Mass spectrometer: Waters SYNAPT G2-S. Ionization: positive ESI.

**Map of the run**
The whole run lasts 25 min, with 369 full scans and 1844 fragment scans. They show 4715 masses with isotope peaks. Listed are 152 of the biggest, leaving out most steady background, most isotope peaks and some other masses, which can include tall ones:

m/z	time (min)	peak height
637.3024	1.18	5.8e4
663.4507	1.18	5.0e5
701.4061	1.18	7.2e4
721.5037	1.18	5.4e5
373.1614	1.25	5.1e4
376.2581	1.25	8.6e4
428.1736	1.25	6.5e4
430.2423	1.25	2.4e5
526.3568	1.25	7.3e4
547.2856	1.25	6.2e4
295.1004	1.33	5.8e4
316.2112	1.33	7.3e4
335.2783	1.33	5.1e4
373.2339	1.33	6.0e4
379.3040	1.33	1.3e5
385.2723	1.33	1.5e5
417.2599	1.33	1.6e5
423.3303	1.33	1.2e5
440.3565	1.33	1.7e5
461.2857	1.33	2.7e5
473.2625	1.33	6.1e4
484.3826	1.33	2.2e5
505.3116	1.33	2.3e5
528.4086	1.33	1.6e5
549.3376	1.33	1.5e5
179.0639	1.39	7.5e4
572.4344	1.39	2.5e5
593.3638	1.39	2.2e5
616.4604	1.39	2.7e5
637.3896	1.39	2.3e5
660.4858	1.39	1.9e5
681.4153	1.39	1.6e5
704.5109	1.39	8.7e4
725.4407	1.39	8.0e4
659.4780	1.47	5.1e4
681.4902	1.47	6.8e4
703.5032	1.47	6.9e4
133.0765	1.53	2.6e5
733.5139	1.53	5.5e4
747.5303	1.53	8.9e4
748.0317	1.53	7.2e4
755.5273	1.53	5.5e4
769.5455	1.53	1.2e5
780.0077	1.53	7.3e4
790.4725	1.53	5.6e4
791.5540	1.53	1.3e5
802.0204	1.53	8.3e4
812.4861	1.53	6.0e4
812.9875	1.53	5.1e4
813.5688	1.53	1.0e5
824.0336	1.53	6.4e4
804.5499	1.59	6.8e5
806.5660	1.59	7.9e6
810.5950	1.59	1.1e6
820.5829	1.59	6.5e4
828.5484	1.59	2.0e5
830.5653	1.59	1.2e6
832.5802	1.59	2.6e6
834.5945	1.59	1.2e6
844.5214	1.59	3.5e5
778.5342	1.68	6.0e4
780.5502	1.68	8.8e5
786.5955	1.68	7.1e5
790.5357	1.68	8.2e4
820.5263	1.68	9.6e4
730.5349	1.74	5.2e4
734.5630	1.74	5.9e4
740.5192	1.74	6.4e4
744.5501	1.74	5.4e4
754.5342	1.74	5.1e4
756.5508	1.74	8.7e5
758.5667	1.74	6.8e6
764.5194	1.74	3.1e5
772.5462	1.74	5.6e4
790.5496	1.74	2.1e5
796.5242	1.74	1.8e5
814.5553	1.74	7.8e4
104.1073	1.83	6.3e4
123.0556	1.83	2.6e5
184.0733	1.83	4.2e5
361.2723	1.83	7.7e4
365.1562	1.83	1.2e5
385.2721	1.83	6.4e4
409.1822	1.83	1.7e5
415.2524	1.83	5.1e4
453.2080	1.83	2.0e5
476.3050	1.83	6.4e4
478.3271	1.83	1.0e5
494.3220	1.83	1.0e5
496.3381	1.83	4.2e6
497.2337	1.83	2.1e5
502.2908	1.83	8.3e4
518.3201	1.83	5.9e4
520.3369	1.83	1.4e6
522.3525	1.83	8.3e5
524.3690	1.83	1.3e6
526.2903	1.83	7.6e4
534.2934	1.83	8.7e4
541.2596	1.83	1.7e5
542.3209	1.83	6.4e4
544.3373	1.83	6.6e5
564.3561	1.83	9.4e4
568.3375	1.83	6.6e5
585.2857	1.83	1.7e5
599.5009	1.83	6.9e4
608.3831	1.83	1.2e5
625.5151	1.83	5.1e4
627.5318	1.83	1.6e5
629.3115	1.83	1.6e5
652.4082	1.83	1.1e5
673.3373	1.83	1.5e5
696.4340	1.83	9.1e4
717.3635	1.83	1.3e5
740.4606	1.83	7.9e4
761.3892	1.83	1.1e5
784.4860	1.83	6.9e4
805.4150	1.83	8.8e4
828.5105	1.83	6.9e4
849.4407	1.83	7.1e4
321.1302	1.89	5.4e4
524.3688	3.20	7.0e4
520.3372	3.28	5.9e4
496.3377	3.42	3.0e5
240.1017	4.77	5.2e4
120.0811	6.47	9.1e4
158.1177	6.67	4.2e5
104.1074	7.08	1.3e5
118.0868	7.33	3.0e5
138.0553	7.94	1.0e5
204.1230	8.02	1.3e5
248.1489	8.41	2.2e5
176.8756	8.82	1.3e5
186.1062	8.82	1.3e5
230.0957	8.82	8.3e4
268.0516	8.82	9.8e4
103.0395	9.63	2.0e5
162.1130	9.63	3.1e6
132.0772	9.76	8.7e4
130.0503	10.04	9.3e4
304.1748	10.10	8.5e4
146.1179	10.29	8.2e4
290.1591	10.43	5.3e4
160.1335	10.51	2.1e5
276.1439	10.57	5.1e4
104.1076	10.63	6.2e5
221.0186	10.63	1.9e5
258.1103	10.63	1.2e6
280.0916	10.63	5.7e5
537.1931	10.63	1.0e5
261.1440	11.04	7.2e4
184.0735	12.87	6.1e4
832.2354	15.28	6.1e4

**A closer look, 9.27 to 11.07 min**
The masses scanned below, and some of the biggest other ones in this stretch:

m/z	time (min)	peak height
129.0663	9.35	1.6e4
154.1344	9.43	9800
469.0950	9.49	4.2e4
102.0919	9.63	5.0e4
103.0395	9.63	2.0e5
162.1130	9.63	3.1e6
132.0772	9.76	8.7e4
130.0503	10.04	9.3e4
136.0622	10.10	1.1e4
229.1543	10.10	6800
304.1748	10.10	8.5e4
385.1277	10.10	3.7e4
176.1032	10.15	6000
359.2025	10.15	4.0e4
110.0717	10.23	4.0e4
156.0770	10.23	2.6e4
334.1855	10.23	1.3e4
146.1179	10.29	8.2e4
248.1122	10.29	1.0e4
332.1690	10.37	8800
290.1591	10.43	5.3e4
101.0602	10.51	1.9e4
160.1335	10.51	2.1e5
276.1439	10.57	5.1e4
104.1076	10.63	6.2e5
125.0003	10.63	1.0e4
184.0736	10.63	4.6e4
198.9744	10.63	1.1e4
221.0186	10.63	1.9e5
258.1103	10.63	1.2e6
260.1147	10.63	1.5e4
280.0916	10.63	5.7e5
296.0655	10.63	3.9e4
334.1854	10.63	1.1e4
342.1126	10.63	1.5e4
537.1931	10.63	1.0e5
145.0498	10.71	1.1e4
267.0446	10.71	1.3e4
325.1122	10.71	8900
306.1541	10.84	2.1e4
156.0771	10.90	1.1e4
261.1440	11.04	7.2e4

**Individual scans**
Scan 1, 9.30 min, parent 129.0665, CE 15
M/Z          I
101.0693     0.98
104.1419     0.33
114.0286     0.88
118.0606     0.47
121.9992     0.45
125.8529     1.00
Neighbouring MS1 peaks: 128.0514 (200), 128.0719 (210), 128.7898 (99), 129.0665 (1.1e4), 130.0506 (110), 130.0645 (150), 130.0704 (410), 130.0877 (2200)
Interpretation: Tentative composition C5H9N2O2+. This scan alone may not settle the call. Some main peaks are unassigned, so the spectrum may be mixed.

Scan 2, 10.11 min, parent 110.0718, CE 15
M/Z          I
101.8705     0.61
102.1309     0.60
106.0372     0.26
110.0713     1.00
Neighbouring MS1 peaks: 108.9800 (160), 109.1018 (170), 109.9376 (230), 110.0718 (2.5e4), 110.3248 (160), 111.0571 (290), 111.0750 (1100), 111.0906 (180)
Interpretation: Tentative composition C5H8N3+. Possibly formed in the source. Some main peaks are unassigned, so the spectrum may be mixed.

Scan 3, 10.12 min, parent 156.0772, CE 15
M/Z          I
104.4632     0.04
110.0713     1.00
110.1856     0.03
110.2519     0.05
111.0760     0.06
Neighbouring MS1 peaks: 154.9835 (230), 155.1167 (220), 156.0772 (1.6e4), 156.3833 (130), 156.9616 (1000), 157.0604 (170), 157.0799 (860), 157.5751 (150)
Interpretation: Losses from the precursor: CH2O2 to 110.0713. Tentative composition C6H10N3O2+. Confidence 0.51.
Structure candidates for C6H9N3O2 [M+H]+, most likely first:
Cc1ncc(N)n1CC(=O)O (in silico) 13%
something else 87%

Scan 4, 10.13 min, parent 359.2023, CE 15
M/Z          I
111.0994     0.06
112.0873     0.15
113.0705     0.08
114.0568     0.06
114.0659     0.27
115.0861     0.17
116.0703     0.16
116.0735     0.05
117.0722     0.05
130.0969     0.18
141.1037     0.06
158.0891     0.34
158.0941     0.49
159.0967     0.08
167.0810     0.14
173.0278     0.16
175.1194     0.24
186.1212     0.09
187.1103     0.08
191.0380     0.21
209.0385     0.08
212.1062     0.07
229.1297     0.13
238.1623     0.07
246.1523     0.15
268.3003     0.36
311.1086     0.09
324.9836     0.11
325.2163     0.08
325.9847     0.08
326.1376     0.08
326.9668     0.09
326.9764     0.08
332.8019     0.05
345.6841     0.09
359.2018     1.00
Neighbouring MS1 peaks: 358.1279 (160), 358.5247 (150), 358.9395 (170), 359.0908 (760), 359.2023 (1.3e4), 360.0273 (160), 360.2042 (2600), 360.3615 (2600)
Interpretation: Ion C14H27N6O5+, likely [M+H]+ of C14H26N6O5; structure open. This scan alone may not settle the call. Confidence 0.85.

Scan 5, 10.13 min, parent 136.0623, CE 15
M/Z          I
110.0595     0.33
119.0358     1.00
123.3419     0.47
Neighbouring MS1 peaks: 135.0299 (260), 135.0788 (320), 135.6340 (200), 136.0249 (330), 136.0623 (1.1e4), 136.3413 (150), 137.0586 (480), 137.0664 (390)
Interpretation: Losses from the precursor: NH3 to 119.0358. Composition C5H6N5+; not identified further. This scan alone may not settle the call. Confidence 0.95.

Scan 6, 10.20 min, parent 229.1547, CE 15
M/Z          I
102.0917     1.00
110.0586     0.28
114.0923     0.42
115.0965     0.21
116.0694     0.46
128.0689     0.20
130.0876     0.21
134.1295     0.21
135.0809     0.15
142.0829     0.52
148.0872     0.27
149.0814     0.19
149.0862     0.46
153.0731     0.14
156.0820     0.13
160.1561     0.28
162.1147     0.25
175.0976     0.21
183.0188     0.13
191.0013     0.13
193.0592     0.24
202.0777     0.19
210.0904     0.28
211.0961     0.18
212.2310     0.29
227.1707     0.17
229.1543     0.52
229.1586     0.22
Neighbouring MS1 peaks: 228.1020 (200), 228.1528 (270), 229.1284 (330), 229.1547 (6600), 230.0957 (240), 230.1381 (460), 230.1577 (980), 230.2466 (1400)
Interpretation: Composition C11H21N2O3+; not identified further. This scan alone may not settle the call.

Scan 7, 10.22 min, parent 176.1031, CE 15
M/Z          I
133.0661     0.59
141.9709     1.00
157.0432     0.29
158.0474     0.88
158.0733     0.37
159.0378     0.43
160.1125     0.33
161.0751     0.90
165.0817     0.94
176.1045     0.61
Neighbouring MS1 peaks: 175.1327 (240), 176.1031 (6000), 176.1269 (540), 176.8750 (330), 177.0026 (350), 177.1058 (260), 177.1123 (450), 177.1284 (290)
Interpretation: Composition C6H14N3O3+; not identified further. This scan alone may not settle the call. Some main peaks are unassigned, so the spectrum may be mixed.

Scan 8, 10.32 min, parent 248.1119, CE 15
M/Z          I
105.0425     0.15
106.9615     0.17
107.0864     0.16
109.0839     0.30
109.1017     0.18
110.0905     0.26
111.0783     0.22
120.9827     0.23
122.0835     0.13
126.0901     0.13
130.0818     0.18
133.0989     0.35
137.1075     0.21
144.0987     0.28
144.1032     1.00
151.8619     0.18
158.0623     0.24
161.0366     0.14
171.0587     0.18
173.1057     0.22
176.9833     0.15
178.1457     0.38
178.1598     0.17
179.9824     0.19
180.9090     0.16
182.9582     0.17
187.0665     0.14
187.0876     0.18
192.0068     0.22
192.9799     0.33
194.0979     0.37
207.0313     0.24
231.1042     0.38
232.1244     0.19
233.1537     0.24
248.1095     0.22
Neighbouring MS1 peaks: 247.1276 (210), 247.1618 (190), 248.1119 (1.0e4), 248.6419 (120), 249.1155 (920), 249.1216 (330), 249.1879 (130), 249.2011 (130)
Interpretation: Tentative composition C10H18NO6+. This scan alone may not settle the call. Some main peaks are unassigned, so the spectrum may be mixed.

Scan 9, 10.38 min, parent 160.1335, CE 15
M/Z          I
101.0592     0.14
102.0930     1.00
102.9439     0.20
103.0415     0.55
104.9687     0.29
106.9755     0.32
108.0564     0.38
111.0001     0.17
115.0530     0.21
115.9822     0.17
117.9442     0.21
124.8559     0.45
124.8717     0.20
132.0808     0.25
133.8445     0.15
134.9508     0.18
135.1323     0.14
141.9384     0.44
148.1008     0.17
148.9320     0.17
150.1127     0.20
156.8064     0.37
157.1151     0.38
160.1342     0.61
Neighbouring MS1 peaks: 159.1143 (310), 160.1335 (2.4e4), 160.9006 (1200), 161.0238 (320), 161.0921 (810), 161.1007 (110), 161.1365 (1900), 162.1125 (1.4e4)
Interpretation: Composition C8H18NO2+; not identified further. This scan alone may not settle the call. Some main peaks are unassigned, so the spectrum may be mixed.

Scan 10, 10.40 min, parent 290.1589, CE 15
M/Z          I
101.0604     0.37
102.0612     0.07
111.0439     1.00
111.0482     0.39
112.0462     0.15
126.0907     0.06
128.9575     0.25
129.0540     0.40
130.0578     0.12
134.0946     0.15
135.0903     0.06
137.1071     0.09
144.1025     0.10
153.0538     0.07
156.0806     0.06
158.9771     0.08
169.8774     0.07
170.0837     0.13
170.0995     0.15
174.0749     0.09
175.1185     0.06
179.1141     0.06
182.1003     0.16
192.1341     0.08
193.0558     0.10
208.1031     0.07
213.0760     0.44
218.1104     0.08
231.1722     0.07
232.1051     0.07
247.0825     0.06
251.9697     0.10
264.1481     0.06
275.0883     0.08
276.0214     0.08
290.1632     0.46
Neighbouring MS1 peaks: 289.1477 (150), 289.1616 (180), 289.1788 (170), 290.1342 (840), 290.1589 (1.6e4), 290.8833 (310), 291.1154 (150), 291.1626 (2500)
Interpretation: Losses from the precursor: C6H10O4 to 144.1025. Assigned ions: 213.0760 C10H13O5+, 129.0540 C6H9O3+, 111.0439 C6H7O2+, 101.0604 C5H9O2+. Tentative composition C13H24NO6+. Confidence 0.60.

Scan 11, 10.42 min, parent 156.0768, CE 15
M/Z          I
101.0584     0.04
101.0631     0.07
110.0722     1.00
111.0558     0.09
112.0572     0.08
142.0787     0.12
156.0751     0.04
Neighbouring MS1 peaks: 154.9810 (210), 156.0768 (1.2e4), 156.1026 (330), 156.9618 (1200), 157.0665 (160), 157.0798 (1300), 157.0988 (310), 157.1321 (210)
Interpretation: Losses from the precursor: CH2O2 to 110.0722. Fragment formulas: 111.0558 C5H7N2O+, 110.0722 C5H8N3+. Tentative composition C6H10N3O2+. Confidence 0.73.
Structure candidates for C6H9N3O2 [M+H]+, most likely first:
histidine, NC(Cc1c[nH]cn1)C(=O)O 11%
Cc1ncc(N)n1CC(=O)O (in silico) 7%
2-amino-1,3-diazabicyclo[3.2.0]hept-2-ene-7-carboxylic acid, NC1=NCC2CC(C(=O)O)N12 5%
something else 77%

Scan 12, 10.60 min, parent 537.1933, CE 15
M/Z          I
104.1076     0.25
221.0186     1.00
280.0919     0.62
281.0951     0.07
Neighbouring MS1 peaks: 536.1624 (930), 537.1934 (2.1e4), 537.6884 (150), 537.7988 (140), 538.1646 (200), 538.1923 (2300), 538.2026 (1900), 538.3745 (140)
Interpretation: Peaks explained: 280.0919 C8H20NNaO6P+, 104.1076 C5H14NO+. Composition C16H40N2NaO12P2+; not identified further. Confidence 0.97.

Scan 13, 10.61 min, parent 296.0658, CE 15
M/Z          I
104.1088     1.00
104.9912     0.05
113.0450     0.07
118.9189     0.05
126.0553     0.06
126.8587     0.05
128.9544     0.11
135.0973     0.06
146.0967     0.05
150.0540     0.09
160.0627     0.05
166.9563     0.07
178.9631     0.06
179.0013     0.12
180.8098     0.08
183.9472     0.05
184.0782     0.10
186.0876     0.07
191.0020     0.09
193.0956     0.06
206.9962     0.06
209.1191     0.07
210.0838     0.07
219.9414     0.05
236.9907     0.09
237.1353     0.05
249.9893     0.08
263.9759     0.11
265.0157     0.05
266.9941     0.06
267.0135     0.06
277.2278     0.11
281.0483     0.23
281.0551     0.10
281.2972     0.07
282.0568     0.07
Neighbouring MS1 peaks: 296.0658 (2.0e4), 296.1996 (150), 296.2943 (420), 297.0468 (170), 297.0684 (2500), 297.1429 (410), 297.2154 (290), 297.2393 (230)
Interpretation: Composition C8H20KNO6P+; not identified further. This ion alone may not settle the call. Some main peaks are unassigned, so the spectrum may be mixed.

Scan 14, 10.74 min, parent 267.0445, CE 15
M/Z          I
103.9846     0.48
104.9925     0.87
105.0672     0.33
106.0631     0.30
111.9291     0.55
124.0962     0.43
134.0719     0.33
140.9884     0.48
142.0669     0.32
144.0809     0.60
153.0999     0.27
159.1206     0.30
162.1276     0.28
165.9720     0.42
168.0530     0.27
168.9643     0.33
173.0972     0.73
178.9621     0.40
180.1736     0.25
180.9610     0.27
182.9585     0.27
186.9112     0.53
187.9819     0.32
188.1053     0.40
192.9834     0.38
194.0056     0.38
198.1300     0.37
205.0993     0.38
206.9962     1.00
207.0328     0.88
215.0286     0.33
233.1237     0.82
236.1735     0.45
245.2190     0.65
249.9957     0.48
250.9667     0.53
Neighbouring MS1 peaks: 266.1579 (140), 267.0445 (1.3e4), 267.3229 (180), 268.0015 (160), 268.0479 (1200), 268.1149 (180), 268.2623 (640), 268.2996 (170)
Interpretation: Losses from the precursor: C6H10O5 to 104.9925. Fragments with one fitting formula: 144.0809 C10H10N+.

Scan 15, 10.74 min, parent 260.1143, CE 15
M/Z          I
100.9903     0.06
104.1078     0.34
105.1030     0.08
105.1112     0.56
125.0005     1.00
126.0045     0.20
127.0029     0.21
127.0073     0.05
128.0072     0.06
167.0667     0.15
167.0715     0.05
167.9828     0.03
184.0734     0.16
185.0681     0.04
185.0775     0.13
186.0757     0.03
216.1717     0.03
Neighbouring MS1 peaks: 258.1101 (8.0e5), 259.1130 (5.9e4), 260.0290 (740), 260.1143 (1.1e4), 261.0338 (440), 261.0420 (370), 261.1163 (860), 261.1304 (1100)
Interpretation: Fragments with one fitting formula: 127.0029 C5H3O4+, 105.1030 C4H13N2O+, 104.1078 C5H14NO+. Often a marker: 104.1078 (choline); isomers are possible.

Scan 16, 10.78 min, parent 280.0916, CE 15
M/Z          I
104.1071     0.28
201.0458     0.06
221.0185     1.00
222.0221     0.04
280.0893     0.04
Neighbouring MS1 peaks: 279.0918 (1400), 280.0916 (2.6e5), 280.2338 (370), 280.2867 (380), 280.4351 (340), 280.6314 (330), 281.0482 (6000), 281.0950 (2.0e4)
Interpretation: Appears at about the same time as scan 13, and the two masses fit one molecule, C8H20NO6P, as [M+K]+ there and [M+Na]+ here. Fragments: 221.0185 C5H11NaO6P+, 104.1071 C5H14NO+. [M+Na]+ of C8H20NO6P: Glycero-3-phosphocholine, C[N+](C)(C)CCOP(=O)([O-])OCC(O)CO. Confidence 0.94.
Structure candidates for C8H20NO6P [M+Na]+, most likely first:
Glycero-3-phosphocholine, C[N+](C)(C)CCOP(=O)([O-])OCC(O)CO 94%
something else 6%

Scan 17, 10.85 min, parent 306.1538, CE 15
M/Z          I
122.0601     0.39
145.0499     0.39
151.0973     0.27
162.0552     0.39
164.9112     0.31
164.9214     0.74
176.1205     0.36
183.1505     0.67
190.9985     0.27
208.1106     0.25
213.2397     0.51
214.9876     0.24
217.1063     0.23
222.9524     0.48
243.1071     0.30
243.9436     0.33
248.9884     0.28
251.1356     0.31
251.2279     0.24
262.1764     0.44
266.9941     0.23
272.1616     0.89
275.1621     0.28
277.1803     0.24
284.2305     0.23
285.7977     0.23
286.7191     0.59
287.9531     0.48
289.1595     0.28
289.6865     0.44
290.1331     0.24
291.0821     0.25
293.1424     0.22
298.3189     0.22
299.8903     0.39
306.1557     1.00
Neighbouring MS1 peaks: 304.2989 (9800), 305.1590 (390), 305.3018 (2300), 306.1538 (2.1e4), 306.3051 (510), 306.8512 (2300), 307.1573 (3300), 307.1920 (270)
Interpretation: Composition C13H24NO7+; not identified further. This scan alone may not settle the call. Some main peaks are unassigned, so the spectrum may be mixed.

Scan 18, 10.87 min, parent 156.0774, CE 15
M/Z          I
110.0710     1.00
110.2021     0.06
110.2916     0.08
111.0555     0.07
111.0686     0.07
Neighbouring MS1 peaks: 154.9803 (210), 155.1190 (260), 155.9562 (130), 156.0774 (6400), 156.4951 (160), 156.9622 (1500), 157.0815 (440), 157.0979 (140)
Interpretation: [M+H]+ of C6H9N3O2: histidine, NC(Cc1c[nH]cn1)C(=O)O. Confidence 0.91.
Structure candidates for C6H9N3O2 [M+H]+, most likely first:
histidine, NC(Cc1c[nH]cn1)C(=O)O 91%
something else 9%

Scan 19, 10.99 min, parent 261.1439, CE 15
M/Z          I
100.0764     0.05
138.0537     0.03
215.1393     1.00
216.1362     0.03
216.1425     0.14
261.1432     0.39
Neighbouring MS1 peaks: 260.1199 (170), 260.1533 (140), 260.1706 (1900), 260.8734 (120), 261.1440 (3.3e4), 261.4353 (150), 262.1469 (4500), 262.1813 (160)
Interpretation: Losses from the precursor: CH2O2 to 215.1393. Ion C11H21N2O5+, likely [M+H]+ of C11H20N2O5; structure open. Confidence 0.75.

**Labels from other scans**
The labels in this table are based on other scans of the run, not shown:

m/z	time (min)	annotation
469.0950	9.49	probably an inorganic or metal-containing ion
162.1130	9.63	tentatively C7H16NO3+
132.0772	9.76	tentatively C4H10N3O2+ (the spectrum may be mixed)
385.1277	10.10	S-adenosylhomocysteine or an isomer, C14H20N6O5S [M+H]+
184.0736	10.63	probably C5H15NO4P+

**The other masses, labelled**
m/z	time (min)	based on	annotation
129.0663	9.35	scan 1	tentatively C5H9N2O2+ (the spectrum may be mixed)
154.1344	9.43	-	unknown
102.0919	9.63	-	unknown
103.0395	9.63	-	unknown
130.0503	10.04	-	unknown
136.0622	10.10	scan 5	probably C5H6N5+
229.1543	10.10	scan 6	probably C11H21N2O3+
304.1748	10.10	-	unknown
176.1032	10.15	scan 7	probably C6H14N3O3+ (the spectrum may be mixed)
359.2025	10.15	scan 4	probably C14H26N6O5 [M+H]+
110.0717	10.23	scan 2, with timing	C5H8N3+, probably an in-source fragment of the molecule that gives 156.0770 (tentatively C6H10N3O2+)
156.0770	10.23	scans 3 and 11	tentatively C6H10N3O2+
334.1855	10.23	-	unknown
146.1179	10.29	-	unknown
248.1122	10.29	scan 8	tentatively C10H18NO6+ (the spectrum may be mixed)
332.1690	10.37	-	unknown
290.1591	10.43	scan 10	tentatively C13H24NO6+
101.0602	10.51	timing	probably an in-source fragment of the molecule that gives 160.1335 (C8H18NO2+)
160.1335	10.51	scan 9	probably C8H18NO2+ (the spectrum may be mixed)
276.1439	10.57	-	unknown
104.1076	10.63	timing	probably an in-source fragment of the molecule that gives 280.0916 (Glycero-3-phosphocholine)
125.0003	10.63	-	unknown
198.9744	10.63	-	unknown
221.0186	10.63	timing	probably an in-source fragment of the molecule that gives 280.0916 (Glycero-3-phosphocholine)
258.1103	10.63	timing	probably [M+H]+ of the molecule that gives 280.0916 (Glycero-3-phosphocholine)
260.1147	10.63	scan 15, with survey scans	probably an isotope peak of 258.1103
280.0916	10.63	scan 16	Glycero-3-phosphocholine, C8H20NO6P [M+Na]+
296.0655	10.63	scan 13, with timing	probably [M+K]+ of the molecule that gives 280.0916 (Glycero-3-phosphocholine)
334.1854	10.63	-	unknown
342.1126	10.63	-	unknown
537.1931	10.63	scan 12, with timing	probably [2M+Na]+ of the molecule that gives 280.0916 (Glycero-3-phosphocholine)
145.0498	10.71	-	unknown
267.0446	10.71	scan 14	unknown
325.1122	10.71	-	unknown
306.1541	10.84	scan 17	probably C13H24NO7+ (the spectrum may be mixed)
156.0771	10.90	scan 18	histidine, C6H9N3O2 [M+H]+
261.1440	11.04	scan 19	probably C11H20N2O5 [M+H]+

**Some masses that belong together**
- At 10.63 min, 6 masses probably come from one molecule, Glycero-3-phosphocholine (C8H20NO6P): 280.0916 [M+Na]+, 258.1103 [M+H]+, 296.0655 [M+K]+, 537.1931 [2M+Na]+, 104.1076 fragment and 221.0186 fragment.